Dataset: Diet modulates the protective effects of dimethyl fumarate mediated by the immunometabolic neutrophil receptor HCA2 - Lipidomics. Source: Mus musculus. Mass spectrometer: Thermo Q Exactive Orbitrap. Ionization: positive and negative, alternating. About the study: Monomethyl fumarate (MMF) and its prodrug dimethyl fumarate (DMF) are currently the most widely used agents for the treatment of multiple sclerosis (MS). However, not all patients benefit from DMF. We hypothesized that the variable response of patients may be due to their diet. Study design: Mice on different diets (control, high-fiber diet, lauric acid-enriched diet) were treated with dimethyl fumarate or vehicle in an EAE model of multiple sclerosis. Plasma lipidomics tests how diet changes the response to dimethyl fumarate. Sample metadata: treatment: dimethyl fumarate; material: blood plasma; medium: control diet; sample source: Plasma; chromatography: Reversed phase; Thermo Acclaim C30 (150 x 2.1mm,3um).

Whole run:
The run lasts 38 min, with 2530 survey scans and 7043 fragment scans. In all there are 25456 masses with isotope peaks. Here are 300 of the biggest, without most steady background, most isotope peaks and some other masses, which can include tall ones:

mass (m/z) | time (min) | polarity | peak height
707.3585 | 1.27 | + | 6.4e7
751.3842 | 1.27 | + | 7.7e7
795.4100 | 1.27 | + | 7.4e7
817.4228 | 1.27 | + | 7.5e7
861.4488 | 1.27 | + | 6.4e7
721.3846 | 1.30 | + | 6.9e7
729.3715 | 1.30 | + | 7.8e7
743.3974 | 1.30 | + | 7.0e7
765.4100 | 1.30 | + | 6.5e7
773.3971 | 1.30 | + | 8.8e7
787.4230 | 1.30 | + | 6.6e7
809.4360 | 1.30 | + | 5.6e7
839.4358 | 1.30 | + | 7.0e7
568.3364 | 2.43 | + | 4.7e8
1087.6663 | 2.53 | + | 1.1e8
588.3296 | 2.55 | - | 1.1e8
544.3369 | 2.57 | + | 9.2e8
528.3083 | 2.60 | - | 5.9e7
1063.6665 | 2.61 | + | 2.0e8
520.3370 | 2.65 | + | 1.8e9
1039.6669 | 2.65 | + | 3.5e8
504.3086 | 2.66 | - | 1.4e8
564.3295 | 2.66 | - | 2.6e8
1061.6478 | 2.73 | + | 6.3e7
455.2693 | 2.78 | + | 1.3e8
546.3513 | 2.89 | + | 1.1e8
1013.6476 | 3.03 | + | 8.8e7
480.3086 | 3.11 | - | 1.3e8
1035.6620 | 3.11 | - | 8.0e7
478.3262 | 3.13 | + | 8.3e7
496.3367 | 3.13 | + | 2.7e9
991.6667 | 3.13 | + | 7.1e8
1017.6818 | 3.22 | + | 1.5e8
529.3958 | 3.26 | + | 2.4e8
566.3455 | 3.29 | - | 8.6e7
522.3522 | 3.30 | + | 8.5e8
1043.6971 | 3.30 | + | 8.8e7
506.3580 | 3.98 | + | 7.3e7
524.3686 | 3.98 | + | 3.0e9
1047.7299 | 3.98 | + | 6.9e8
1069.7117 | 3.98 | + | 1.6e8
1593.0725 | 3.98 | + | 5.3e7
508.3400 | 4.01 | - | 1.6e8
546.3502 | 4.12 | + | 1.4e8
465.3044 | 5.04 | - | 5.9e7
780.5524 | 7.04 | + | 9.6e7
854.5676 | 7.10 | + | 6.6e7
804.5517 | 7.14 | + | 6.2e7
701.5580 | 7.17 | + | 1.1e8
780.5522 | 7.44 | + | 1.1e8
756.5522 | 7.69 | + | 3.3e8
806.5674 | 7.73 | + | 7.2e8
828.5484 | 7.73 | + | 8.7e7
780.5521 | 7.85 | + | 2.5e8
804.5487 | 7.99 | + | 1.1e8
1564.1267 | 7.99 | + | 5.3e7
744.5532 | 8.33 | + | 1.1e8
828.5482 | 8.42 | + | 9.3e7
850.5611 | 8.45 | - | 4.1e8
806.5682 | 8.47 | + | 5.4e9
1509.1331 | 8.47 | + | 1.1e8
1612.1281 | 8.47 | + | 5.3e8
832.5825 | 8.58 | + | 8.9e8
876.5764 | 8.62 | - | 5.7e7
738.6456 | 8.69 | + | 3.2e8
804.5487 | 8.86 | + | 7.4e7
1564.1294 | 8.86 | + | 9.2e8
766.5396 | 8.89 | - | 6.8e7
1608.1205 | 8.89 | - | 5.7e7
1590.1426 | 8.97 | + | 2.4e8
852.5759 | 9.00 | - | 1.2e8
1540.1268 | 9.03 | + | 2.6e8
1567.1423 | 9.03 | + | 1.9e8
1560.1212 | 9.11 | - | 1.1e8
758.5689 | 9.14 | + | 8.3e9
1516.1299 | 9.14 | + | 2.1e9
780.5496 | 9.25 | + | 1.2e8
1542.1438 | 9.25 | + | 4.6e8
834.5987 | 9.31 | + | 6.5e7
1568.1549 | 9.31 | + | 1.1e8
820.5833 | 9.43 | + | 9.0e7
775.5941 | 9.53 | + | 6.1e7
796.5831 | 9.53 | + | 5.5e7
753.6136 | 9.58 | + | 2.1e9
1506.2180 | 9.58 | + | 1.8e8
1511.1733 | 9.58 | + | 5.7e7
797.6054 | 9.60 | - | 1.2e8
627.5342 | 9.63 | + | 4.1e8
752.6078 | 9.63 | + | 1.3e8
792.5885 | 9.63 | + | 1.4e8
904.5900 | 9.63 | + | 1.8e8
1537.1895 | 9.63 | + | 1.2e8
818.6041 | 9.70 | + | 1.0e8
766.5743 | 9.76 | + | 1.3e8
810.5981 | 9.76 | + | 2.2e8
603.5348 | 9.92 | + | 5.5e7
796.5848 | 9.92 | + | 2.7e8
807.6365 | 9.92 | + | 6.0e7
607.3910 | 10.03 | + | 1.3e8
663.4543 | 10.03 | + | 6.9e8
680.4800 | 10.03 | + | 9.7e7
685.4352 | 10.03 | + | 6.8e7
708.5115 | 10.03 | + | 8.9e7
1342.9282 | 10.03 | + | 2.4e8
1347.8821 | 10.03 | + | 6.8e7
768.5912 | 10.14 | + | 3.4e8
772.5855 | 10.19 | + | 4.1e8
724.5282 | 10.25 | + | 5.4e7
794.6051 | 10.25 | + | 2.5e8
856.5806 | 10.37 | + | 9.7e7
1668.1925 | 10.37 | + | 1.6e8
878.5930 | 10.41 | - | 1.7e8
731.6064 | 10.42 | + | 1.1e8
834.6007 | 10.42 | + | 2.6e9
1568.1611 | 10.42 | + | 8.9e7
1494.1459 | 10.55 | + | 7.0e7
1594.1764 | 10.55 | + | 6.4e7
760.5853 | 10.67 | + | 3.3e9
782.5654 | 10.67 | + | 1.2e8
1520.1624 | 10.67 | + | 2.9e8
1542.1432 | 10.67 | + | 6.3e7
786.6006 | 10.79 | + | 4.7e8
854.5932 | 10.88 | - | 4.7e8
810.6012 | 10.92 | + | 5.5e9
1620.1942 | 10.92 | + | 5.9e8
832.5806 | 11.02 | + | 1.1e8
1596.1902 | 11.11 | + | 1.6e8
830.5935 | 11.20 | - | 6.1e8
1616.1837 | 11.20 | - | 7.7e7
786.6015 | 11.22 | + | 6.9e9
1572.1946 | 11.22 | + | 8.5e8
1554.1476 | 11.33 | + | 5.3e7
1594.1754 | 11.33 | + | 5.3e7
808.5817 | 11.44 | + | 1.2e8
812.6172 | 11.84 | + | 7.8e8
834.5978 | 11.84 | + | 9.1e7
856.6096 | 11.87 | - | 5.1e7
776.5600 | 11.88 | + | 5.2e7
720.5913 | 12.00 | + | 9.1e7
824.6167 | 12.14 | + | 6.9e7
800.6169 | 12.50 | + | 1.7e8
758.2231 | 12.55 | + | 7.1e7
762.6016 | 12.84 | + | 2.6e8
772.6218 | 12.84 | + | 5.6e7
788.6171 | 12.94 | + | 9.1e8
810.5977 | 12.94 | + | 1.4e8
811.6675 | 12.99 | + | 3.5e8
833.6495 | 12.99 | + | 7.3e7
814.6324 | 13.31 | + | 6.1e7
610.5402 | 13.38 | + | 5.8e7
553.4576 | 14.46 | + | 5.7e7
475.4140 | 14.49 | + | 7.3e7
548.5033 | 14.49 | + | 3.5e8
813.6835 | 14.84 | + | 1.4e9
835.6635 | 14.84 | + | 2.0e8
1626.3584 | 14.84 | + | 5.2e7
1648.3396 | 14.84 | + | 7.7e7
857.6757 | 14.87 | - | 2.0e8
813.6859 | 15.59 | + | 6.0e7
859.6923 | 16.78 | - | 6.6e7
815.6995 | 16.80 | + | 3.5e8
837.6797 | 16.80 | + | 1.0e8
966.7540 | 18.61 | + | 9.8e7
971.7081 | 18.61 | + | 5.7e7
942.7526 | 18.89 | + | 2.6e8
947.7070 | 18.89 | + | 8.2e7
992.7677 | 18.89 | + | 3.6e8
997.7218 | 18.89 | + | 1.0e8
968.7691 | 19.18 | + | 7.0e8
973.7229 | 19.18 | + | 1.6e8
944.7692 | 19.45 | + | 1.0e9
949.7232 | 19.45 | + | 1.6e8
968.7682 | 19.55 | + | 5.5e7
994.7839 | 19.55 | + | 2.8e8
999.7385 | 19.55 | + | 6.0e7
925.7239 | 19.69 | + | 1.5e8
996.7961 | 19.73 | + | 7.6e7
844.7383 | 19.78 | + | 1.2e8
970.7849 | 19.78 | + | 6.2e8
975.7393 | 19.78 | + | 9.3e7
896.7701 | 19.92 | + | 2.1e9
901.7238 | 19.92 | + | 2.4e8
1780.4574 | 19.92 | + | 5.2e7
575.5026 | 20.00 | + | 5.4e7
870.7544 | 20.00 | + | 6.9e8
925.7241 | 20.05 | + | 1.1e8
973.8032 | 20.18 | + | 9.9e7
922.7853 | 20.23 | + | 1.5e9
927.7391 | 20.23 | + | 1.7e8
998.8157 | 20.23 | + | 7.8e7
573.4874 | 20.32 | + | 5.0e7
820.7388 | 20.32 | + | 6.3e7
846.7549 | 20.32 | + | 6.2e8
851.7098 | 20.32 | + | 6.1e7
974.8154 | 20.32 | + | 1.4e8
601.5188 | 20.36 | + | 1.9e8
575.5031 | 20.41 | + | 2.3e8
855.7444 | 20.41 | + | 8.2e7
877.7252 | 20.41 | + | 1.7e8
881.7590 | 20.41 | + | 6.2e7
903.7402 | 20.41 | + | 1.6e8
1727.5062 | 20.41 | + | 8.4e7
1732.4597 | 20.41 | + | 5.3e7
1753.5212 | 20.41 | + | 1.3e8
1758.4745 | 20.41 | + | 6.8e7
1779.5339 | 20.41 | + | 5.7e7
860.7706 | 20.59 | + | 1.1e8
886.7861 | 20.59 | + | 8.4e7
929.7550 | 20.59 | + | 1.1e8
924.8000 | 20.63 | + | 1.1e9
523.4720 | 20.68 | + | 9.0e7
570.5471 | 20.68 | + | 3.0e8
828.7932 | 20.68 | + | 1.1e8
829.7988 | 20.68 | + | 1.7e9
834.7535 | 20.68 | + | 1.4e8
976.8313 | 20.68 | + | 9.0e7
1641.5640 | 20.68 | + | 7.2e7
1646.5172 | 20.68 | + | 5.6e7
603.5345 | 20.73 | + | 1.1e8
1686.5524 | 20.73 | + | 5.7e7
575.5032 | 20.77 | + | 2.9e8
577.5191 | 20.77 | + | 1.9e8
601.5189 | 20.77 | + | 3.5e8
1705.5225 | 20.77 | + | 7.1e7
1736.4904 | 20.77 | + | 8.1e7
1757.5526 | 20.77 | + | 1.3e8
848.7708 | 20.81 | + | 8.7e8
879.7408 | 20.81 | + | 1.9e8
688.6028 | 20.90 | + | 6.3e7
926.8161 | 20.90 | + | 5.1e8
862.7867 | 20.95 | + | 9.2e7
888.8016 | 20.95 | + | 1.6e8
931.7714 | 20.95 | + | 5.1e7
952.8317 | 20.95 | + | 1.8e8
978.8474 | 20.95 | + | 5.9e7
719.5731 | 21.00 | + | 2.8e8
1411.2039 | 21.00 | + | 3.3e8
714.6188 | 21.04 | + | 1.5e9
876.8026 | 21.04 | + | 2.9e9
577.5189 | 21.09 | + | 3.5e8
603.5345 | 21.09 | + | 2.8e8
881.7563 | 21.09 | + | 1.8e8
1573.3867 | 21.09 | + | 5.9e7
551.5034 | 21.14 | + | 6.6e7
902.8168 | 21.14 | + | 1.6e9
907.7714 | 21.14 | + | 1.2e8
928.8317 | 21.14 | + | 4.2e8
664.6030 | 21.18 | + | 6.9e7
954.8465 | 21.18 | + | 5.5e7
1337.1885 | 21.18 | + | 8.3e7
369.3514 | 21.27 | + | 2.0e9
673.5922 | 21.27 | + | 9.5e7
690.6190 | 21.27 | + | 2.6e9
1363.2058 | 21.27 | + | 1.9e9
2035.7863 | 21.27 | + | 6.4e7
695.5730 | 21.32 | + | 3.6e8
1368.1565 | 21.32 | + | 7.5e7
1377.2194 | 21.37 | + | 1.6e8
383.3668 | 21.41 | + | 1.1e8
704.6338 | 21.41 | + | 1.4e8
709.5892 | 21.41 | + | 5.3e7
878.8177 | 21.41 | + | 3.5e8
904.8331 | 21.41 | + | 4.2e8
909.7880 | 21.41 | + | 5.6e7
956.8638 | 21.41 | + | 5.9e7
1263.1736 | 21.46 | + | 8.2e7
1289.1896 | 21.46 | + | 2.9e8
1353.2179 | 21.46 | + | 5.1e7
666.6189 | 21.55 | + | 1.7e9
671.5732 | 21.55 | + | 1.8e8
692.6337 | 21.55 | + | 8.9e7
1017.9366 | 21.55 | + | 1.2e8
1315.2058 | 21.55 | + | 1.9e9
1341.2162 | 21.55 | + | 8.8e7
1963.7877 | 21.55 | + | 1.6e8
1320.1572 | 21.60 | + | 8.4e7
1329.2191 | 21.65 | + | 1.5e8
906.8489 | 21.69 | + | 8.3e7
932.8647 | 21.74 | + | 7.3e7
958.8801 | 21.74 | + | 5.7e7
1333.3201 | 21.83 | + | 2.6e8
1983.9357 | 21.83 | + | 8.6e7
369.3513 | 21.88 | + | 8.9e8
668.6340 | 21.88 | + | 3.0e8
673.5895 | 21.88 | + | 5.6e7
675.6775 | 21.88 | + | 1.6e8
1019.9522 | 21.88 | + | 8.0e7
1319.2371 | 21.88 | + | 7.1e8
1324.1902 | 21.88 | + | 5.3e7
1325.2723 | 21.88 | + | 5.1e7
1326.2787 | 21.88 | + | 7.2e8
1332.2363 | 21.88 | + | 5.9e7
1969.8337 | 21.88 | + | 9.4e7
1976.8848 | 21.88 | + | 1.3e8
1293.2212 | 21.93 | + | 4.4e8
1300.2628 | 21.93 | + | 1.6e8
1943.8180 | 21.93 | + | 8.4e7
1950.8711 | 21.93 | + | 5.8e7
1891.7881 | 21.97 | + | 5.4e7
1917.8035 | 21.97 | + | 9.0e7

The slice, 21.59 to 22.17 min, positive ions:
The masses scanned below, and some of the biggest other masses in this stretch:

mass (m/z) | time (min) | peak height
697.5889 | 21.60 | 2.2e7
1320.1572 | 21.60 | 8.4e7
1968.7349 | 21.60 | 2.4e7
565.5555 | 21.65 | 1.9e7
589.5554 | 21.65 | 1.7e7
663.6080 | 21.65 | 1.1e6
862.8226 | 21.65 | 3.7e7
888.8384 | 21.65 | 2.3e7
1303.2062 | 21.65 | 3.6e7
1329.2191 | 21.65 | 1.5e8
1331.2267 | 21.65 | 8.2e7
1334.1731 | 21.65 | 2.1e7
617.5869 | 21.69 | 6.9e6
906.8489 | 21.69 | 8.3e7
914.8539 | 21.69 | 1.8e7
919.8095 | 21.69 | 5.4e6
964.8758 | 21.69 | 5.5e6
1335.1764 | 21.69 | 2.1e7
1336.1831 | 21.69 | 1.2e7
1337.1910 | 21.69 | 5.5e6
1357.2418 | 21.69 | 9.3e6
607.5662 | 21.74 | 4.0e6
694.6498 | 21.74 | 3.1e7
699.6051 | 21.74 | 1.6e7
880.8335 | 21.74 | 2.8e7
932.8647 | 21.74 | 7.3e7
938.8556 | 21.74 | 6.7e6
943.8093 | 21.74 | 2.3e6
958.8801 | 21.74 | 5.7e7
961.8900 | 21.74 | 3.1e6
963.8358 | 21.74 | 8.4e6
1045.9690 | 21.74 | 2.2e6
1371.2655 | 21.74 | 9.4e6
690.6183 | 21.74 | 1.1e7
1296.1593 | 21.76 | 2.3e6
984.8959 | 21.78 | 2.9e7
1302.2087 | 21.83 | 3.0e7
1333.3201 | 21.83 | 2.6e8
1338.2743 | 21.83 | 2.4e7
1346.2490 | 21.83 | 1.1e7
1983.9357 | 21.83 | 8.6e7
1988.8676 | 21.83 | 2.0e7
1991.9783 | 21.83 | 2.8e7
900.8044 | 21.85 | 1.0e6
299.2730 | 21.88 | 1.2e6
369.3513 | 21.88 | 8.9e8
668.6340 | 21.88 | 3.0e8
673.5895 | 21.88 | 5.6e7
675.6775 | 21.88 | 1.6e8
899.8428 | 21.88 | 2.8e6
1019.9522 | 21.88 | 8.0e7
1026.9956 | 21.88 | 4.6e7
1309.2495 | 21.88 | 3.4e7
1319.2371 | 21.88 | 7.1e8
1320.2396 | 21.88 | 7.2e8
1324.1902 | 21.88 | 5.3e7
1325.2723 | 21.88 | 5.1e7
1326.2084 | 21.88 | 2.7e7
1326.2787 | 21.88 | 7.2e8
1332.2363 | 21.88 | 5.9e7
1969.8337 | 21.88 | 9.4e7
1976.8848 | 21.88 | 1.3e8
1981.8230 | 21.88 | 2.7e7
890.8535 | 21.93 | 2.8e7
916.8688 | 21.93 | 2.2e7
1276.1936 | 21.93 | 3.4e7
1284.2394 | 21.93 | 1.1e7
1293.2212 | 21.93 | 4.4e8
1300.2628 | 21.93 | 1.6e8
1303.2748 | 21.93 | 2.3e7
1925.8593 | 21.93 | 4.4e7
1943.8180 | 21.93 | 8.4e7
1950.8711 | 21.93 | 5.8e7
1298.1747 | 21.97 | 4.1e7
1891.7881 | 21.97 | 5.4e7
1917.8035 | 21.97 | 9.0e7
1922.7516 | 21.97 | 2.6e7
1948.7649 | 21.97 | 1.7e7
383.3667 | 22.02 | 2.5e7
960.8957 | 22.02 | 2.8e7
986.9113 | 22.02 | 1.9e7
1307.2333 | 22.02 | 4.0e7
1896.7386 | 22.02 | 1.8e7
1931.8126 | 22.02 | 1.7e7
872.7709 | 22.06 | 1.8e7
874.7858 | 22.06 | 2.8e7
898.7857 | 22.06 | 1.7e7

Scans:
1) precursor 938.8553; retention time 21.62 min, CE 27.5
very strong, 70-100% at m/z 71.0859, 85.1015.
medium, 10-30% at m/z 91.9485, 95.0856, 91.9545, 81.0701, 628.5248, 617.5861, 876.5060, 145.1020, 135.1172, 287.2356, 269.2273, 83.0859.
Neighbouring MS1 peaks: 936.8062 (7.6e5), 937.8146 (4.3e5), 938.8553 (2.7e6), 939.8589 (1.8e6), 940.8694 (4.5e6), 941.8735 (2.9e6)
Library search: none. No formula scored well. By mass alone: 145.1020 C11H13+, 95.0856 C7H11+, 85.1015 C6H13+, 81.0701 C6H9+, 71.0859 C5H11+.

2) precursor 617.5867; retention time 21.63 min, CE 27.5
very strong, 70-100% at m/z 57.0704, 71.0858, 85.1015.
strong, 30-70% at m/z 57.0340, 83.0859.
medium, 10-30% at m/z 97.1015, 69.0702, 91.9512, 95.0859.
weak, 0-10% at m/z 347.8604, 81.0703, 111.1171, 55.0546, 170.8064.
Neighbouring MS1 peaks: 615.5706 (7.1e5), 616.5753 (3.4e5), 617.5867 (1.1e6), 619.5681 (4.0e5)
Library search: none. Tentative formulas, best first: C41H77O3+, score 0.79. By mass alone: 85.1015 C6H13+, 83.0859 C6H11+, 71.0858 C5H11+, 57.0704 C4H9+, 57.0340 C3H5O+.

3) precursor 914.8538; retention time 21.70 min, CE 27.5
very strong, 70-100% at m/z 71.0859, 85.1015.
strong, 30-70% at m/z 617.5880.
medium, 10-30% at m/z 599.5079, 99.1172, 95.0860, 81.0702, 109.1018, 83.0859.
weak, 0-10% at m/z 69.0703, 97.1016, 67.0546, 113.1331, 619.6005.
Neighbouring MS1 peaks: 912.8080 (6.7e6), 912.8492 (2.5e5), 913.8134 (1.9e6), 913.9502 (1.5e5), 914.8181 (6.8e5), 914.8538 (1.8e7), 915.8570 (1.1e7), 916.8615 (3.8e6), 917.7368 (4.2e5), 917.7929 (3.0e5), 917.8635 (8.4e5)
Best ion formula, uncertain: C59H112NO5+.

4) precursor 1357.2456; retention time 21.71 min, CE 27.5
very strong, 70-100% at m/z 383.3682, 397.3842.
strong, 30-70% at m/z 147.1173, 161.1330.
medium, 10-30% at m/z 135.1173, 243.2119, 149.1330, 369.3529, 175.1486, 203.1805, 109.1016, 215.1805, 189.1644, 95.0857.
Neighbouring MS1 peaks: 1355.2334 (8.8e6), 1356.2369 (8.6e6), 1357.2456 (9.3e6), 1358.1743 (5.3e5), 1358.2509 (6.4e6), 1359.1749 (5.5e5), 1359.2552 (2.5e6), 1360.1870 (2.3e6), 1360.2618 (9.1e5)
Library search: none. No formula scored well. By mass alone: 161.1330 C12H17+, 149.1330 C11H17+, 147.1173 C11H15+, 135.1173 C10H15+, 109.1016 C8H13+.

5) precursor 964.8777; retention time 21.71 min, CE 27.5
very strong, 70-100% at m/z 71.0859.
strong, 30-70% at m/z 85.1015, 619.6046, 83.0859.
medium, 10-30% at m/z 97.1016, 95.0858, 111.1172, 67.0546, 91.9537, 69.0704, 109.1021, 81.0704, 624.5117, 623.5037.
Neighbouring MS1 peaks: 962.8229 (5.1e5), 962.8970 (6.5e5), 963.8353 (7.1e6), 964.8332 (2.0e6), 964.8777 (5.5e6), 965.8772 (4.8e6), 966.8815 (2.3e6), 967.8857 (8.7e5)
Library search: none. No formula scored well. By mass alone: 97.1016 C7H13+, 95.0858 C7H11+, 85.1015 C6H13+, 83.0859 C6H11+, 71.0859 C5H11+.

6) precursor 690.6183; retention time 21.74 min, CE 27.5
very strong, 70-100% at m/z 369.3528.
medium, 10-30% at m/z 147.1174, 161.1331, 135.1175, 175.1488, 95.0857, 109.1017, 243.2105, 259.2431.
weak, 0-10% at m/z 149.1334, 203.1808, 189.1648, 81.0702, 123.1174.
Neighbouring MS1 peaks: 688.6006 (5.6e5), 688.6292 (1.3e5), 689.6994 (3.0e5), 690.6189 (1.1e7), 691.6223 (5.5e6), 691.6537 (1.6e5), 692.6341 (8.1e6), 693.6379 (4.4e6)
Likely the lipid CE 20:4 (C47H76O2, [M+NH4]+). Estimated probability 0.90.

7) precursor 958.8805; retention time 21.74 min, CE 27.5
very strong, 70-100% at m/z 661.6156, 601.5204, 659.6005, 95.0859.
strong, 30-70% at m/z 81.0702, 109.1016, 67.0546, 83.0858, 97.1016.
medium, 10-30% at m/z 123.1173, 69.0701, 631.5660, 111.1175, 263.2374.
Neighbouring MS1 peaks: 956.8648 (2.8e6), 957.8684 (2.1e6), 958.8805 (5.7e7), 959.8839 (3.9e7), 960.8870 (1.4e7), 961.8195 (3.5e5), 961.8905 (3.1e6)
Lipid: TG 58:3 (C61H112O6, [M+NH4]+).

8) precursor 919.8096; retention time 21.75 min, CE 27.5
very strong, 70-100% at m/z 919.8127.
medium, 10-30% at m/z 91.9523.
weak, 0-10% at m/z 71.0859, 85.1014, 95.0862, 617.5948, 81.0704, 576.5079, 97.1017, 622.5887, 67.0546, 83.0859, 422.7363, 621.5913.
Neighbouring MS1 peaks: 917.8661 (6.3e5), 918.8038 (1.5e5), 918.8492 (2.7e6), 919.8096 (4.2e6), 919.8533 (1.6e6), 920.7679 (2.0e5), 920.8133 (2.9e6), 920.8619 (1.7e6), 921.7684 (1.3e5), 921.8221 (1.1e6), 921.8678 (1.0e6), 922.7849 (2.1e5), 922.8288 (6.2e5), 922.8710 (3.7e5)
Ion formula C59H108NaO5+; adduct and structure open. Estimated probability 0.94. Class: Glycerolipids. Another ion of the same compound would help confirm this.

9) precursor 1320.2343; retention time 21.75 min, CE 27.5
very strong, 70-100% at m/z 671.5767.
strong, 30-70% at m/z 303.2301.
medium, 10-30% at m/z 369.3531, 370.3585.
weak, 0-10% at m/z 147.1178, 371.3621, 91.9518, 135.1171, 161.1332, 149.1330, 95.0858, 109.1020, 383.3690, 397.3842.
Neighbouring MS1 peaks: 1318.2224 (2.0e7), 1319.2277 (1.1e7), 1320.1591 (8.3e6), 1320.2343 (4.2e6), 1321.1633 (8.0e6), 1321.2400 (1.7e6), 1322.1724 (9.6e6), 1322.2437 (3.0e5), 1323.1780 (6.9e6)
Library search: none. No formula scored well. By mass alone: 161.1332 C12H17+, 149.1330 C11H17+, 147.1178 C11H15+, 135.1171 C10H15+, 95.0858 C7H11+. The spectrum may be mixed.

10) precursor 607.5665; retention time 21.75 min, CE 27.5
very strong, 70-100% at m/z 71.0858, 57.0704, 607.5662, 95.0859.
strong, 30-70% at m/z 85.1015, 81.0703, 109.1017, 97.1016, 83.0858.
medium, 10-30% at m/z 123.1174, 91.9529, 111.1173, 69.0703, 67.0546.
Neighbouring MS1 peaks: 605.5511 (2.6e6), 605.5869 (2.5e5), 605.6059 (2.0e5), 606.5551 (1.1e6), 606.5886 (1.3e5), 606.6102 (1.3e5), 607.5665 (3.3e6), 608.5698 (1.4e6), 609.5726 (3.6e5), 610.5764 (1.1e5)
C39H75O4+; most likely C39H76O5 as [M+H-H2O]+. No structure assigned. Estimated probability 0.88. Class: Glycerolipids.

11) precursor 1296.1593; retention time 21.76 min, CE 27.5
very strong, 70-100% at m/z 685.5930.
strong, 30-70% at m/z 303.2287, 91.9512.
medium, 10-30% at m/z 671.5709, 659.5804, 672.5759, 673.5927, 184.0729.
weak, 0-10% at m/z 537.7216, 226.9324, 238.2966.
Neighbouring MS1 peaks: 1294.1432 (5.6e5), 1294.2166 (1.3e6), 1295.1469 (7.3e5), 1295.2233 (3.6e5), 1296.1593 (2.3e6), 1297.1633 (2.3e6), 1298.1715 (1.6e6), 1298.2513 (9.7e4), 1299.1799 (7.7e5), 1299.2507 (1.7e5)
Best ion formula, uncertain: C88H152NaO4+. Another ion of the same compound would help confirm this. Much of the strong signal is not assigned to this ion.

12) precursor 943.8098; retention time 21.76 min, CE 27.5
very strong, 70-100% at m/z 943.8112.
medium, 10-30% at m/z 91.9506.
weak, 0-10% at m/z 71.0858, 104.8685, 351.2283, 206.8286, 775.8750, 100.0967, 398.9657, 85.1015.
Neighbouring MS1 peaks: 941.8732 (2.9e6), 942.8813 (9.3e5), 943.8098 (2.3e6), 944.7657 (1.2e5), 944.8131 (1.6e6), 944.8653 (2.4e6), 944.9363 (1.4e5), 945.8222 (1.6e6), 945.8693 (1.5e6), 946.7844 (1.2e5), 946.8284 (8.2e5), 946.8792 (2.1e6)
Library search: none. No formula scored well. By mass alone: 85.1015 C6H13+, 71.0858 C5H11+.

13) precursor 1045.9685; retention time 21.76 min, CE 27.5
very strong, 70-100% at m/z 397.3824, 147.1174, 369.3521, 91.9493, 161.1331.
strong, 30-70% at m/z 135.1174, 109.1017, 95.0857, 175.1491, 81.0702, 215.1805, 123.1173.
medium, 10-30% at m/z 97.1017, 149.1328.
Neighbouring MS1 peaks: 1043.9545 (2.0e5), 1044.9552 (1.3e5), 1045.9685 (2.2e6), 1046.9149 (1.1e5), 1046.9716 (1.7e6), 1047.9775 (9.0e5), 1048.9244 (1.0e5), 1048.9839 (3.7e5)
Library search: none. No formula scored well. By mass alone: 161.1331 C12H17+, 147.1174 C11H15+, 135.1174 C10H15+, 109.1017 C8H13+, 95.0857 C7H11+.

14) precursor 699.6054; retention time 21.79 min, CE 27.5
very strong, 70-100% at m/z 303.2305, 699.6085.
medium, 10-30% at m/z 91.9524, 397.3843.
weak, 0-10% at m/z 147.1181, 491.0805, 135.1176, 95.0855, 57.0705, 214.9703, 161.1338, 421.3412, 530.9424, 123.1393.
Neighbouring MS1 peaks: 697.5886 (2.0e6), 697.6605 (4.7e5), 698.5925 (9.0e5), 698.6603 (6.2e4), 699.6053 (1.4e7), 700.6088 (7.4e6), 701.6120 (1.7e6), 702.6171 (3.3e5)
Likely SE 29:1/18:2, CCCCCC=CCC=CCCCCCCCC(=O)OC1CCC2(C)C(=CCC3C2CCC2(C)C(C(C)CCC(CC)C(C)C)CCC32)C1 or a close isomer (C47H80O2, [M+Na]+). Estimated probability 0.76.

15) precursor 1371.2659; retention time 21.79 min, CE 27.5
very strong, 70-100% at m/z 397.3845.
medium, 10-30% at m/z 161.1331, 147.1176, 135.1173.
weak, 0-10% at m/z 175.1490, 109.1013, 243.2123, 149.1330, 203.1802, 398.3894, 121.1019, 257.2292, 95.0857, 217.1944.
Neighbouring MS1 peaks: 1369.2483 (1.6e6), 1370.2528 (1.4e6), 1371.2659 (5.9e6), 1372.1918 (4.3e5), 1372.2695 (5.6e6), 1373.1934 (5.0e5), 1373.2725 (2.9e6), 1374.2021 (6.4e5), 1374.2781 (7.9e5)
Likely SE 29:1/18:2, CCCCCC=CCC=CCCCCCCCC(=O)OC1CCC2(C)C(=CCC3C2CCC2(C)C(C(C)CCC(CC)C(C)C)CCC32)C1 or a close isomer (C47H80O2, [2M+NH4]+). Another ion of the same compound would help confirm this. Estimated probability 0.89.

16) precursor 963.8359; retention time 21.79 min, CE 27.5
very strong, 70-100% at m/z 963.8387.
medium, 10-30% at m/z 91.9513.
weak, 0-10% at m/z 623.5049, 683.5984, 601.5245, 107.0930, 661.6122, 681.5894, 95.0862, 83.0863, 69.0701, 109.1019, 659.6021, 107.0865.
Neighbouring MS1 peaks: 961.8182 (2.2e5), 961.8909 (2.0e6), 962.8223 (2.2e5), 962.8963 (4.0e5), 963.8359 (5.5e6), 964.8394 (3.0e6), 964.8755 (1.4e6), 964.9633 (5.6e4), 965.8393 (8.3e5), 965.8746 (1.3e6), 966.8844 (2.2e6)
Comes out with scan 7, and the two masses fit one molecule, C61H112O6, as [M+NH4]+ there and [M+Na]+ here. So this ion is probably C61H112NaO6+.

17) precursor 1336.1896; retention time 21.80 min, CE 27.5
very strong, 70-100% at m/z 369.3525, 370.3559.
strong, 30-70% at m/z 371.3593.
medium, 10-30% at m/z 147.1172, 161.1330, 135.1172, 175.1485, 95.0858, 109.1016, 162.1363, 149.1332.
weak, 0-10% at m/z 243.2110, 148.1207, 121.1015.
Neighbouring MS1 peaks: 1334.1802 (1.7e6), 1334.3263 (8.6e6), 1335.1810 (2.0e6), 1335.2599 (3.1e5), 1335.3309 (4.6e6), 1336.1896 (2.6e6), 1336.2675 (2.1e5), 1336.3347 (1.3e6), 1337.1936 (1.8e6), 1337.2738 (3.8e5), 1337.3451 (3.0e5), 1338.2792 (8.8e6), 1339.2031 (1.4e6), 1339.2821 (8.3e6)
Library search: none. No formula scored well. By mass alone: 161.1330 C12H17+, 147.1172 C11H15+, 135.1172 C10H15+, 109.1016 C8H13+, 95.0858 C7H11+.

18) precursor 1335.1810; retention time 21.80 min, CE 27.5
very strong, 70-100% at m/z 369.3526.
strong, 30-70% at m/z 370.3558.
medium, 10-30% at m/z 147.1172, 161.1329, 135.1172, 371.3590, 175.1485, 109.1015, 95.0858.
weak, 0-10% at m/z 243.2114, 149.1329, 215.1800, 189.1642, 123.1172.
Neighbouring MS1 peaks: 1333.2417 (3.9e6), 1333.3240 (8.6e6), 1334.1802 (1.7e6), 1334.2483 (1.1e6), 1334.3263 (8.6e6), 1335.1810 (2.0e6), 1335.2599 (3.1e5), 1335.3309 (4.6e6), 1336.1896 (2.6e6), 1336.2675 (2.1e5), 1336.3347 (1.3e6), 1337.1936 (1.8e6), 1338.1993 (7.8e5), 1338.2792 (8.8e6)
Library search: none. No formula scored well. By mass alone: 161.1329 C12H17+, 147.1172 C11H15+, 135.1172 C10H15+, 109.1015 C8H13+, 95.0858 C7H11+. The spectrum may be mixed.

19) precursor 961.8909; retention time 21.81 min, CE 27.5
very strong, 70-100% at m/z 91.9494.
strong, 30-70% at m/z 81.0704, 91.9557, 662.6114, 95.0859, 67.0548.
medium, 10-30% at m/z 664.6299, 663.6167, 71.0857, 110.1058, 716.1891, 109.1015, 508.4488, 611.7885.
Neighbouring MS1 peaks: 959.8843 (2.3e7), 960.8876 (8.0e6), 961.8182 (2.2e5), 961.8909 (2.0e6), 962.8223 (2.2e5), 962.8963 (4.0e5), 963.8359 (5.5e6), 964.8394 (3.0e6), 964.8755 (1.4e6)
Best ion formula, uncertain: C61H118NO6+. The selected precursor is its M+1 isotope peak. Estimated probability 0.81.

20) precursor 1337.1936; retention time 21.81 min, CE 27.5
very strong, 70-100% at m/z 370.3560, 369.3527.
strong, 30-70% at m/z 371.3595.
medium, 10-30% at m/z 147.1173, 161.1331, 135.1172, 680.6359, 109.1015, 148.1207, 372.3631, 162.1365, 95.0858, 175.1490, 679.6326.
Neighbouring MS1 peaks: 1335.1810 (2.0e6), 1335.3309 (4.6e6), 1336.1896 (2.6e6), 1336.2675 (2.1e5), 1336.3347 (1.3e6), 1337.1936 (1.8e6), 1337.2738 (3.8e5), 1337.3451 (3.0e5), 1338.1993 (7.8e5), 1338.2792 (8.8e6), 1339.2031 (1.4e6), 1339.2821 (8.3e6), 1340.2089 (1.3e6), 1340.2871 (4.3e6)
Best ion formula, uncertain: C90H155NNaO4+. Another ion of the same compound would help confirm this. Estimated probability 0.73.

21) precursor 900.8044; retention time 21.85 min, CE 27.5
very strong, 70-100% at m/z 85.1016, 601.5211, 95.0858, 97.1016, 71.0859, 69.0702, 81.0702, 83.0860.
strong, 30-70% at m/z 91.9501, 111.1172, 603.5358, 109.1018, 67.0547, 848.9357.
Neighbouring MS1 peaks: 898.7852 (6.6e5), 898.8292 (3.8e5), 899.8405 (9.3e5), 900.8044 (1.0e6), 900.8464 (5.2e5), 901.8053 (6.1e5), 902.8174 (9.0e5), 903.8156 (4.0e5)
Best ion formula, uncertain: C57H106NO6+. A better scan would help confirm this. Estimated probability 0.88.

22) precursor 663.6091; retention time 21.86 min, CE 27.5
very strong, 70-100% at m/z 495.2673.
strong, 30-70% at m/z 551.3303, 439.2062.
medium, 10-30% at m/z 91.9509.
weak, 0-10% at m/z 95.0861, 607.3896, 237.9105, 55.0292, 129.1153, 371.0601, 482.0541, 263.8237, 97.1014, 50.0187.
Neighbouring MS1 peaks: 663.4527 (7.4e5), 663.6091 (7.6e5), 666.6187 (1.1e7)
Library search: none. No formula scored well. By mass alone: 97.1014 C7H13+, 95.0861 C7H11+, 55.0292 C2H3N2+.

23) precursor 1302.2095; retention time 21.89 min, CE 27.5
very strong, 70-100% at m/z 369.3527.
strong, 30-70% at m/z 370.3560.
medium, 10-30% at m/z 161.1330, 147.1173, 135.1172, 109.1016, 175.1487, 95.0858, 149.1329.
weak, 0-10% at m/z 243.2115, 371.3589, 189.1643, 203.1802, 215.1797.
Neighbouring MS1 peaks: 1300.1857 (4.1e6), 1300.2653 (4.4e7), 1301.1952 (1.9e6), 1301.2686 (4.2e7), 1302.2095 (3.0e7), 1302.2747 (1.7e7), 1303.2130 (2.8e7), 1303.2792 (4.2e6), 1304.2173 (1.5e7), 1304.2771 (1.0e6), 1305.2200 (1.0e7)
Best ion formula, uncertain: C90H157O4+. Estimated probability 0.69.

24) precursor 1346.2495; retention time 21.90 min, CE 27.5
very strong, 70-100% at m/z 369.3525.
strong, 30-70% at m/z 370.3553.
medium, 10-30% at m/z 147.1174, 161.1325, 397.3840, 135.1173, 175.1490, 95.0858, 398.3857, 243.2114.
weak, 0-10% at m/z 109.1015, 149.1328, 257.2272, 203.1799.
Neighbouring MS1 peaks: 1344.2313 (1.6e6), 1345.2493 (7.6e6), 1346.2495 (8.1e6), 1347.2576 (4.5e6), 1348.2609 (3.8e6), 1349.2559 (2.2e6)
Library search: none. No formula scored well. By mass alone: 161.1325 C12H17+, 147.1174 C11H15+, 135.1173 C10H15+, 109.1015 C8H13+, 95.0858 C7H11+.

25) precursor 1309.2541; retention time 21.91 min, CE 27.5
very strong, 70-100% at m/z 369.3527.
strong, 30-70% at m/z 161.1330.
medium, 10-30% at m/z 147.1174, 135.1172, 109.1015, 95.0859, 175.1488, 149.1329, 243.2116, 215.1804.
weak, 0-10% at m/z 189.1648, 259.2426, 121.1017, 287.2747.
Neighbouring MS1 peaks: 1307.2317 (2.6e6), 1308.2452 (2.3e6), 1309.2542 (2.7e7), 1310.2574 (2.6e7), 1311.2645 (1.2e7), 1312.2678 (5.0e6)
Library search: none. No formula scored well. By mass alone: 161.1330 C12H17+, 147.1174 C11H15+, 135.1172 C10H15+, 109.1015 C8H13+, 95.0859 C7H11+.

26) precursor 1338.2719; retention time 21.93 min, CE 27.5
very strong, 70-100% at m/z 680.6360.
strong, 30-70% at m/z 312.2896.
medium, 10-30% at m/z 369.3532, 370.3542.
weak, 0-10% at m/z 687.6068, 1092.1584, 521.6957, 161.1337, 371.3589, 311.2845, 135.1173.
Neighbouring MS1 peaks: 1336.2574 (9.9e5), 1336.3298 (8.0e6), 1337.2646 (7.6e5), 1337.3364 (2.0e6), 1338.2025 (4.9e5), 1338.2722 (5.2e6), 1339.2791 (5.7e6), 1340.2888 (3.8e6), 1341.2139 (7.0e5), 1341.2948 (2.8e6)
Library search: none. No formula scored well. By mass alone: 161.1337 C12H17+, 135.1173 C10H15+.

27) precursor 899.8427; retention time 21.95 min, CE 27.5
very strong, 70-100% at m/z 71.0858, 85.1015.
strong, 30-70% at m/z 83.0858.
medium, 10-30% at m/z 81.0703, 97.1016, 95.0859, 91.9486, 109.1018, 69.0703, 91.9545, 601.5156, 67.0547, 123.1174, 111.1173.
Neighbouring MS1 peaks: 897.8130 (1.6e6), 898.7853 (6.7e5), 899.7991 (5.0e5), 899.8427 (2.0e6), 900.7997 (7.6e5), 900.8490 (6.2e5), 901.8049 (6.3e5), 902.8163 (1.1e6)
Best ion formula, uncertain: C59H111O5+. Another ion of the same compound would help confirm this. Estimated probability 0.72.

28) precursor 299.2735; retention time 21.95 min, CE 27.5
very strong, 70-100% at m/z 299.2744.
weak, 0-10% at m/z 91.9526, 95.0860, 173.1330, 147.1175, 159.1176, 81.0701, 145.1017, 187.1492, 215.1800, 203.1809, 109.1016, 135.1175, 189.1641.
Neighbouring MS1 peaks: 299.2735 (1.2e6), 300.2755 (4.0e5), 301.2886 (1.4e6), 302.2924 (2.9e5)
Ion formula C22H35+; adduct and structure open. Estimated probability 0.98.

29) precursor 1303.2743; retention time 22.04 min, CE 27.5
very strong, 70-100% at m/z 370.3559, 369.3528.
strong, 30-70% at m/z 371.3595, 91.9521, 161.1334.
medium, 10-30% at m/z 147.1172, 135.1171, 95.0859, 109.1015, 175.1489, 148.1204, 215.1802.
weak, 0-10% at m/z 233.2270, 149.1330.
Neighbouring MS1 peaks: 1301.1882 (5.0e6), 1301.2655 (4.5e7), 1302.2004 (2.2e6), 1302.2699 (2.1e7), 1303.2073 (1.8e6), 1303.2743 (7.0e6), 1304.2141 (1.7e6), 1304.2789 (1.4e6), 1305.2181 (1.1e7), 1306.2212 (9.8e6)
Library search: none. No formula scored well. By mass alone: 161.1334 C12H17+, 147.1172 C11H15+, 135.1171 C10H15+, 109.1015 C8H13+, 95.0859 C7H11+.

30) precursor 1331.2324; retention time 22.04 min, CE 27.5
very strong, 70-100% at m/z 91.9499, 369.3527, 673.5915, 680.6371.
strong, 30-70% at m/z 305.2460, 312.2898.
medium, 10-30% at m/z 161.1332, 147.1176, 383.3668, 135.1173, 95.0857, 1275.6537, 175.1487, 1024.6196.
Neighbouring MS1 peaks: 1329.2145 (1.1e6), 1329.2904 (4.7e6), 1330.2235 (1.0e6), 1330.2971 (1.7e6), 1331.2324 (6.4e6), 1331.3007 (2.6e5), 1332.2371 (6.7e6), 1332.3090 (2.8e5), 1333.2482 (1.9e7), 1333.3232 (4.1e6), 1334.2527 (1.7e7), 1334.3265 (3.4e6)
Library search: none. No formula scored well. By mass alone: 161.1332 C12H17+, 147.1176 C11H15+, 135.1173 C10H15+, 95.0857 C7H11+.

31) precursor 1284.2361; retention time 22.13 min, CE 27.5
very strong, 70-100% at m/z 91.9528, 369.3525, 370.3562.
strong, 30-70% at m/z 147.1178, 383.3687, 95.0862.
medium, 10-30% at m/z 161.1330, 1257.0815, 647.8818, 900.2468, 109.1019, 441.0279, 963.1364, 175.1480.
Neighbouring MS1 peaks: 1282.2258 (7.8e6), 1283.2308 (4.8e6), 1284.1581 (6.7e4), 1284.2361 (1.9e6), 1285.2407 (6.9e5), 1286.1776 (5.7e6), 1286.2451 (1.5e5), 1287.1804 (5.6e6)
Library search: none. No formula scored well. By mass alone: 161.1330 C12H17+, 147.1178 C11H15+, 109.1019 C8H13+, 95.0862 C7H11+.

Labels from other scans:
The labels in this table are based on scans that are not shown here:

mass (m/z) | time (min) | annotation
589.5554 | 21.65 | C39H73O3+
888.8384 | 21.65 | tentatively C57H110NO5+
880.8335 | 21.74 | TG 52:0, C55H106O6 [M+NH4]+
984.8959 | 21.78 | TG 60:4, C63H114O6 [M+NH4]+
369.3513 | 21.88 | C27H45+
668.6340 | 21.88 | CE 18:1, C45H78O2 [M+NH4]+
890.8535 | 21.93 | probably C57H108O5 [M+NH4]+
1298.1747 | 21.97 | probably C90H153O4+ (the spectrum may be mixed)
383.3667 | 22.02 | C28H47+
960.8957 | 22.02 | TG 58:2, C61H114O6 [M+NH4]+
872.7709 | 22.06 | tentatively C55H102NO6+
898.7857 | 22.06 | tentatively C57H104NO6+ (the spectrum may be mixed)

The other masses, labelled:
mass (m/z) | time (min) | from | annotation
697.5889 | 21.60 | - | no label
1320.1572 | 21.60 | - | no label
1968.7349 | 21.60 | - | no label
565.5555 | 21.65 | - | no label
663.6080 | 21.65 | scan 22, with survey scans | probably an isotope peak of 661.6132
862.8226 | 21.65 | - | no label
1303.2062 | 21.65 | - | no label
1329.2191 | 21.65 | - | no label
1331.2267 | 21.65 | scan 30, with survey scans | probably an isotope peak of 1329.2191
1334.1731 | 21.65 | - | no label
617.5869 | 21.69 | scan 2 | no label
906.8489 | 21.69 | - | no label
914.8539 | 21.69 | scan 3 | tentatively C59H112NO5+
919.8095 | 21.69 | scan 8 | probably C59H108NaO5+
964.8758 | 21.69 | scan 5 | no label
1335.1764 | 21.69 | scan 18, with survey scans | probably an isotope peak of 1334.1731
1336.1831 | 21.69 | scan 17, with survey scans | probably an isotope peak of 1334.1731
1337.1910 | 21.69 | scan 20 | tentatively C90H155NNaO4+
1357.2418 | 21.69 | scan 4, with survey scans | probably an isotope peak of 1355.2332
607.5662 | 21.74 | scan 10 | probably C39H76O5 [M+H-H2O]+
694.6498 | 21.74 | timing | probably [M+NH4]+ of the molecule that gives 699.6051 (likely SE 29:1/18:2 or an isomer)
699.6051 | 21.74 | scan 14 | likely SE 29:1/18:2 or an isomer, C47H80O2 [M+Na]+
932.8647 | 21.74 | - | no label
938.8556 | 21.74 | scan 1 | no label
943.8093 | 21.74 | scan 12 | no label
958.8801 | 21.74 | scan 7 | TG 58:3, C61H112O6 [M+NH4]+
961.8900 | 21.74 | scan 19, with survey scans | probably an isotope peak of 958.8801
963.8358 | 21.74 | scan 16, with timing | probably [M+Na]+ of the molecule that gives 958.8801 (TG 58:3)
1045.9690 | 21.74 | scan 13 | no label
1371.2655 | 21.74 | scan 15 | likely SE 29:1/18:2 or an isomer, C47H80O2 [2M+NH4]+
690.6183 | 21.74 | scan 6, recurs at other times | likely CE 20:4, C47H76O2 [M+NH4]+ (perhaps background, or a peak's tail)
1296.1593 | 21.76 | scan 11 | tentatively C88H152NaO4+ (the spectrum may be mixed)
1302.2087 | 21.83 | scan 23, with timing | probably [2M+H]+ of the molecule that gives 668.6340 (CE 18:1)
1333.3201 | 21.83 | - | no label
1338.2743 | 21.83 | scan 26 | no label
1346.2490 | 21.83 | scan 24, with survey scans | probably an isotope peak of 1344.2346
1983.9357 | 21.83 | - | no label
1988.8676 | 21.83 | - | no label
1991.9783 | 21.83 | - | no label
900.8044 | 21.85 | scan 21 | tentatively C57H106NO6+
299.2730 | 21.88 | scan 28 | C22H35+
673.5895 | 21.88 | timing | probably [M+Na]+ of the molecule that gives 668.6340 (CE 18:1)
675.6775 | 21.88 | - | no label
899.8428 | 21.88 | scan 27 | tentatively C59H111O5+
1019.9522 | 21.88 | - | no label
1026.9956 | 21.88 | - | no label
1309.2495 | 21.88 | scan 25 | no label
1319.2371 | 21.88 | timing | probably [2M+NH4]+ of the molecule that gives 668.6340 (CE 18:1)
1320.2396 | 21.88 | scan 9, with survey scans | probably an isotope peak of 1319.2371
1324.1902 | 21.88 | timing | probably [2M+Na]+ of the molecule that gives 668.6340 (CE 18:1)
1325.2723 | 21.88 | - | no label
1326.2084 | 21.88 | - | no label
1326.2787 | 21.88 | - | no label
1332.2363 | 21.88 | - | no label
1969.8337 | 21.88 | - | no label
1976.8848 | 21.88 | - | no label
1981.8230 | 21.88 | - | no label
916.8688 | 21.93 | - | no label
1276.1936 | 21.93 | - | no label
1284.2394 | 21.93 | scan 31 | no label
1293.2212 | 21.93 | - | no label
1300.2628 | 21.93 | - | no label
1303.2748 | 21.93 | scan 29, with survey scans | probably an isotope peak of 1300.2628
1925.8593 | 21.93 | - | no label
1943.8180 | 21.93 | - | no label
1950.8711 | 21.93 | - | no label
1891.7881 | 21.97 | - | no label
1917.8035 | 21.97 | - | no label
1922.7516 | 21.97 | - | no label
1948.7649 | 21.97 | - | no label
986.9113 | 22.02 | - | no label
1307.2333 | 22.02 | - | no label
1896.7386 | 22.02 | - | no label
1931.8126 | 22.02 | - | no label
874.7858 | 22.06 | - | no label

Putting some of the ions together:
- At 21.74 min, 2 masses probably come from one molecule, TG 58:3 (C61H112O6): 958.8801 [M+NH4]+ and 963.8358 [M+Na]+.
- At 21.74 min, 2 masses probably come from one molecule, likely SE 29:1/18:2 or an isomer (C47H80O2): 699.6051 [M+Na]+ and 694.6498 [M+NH4]+.
- At 21.88 min, 5 masses probably come from one molecule, CE 18:1 (C45H78O2): 668.6340 [M+NH4]+, 673.5895 [M+Na]+, 1302.2087 [2M+H]+, 1324.1902 [2M+Na]+ and 1319.2371 [2M+NH4]+.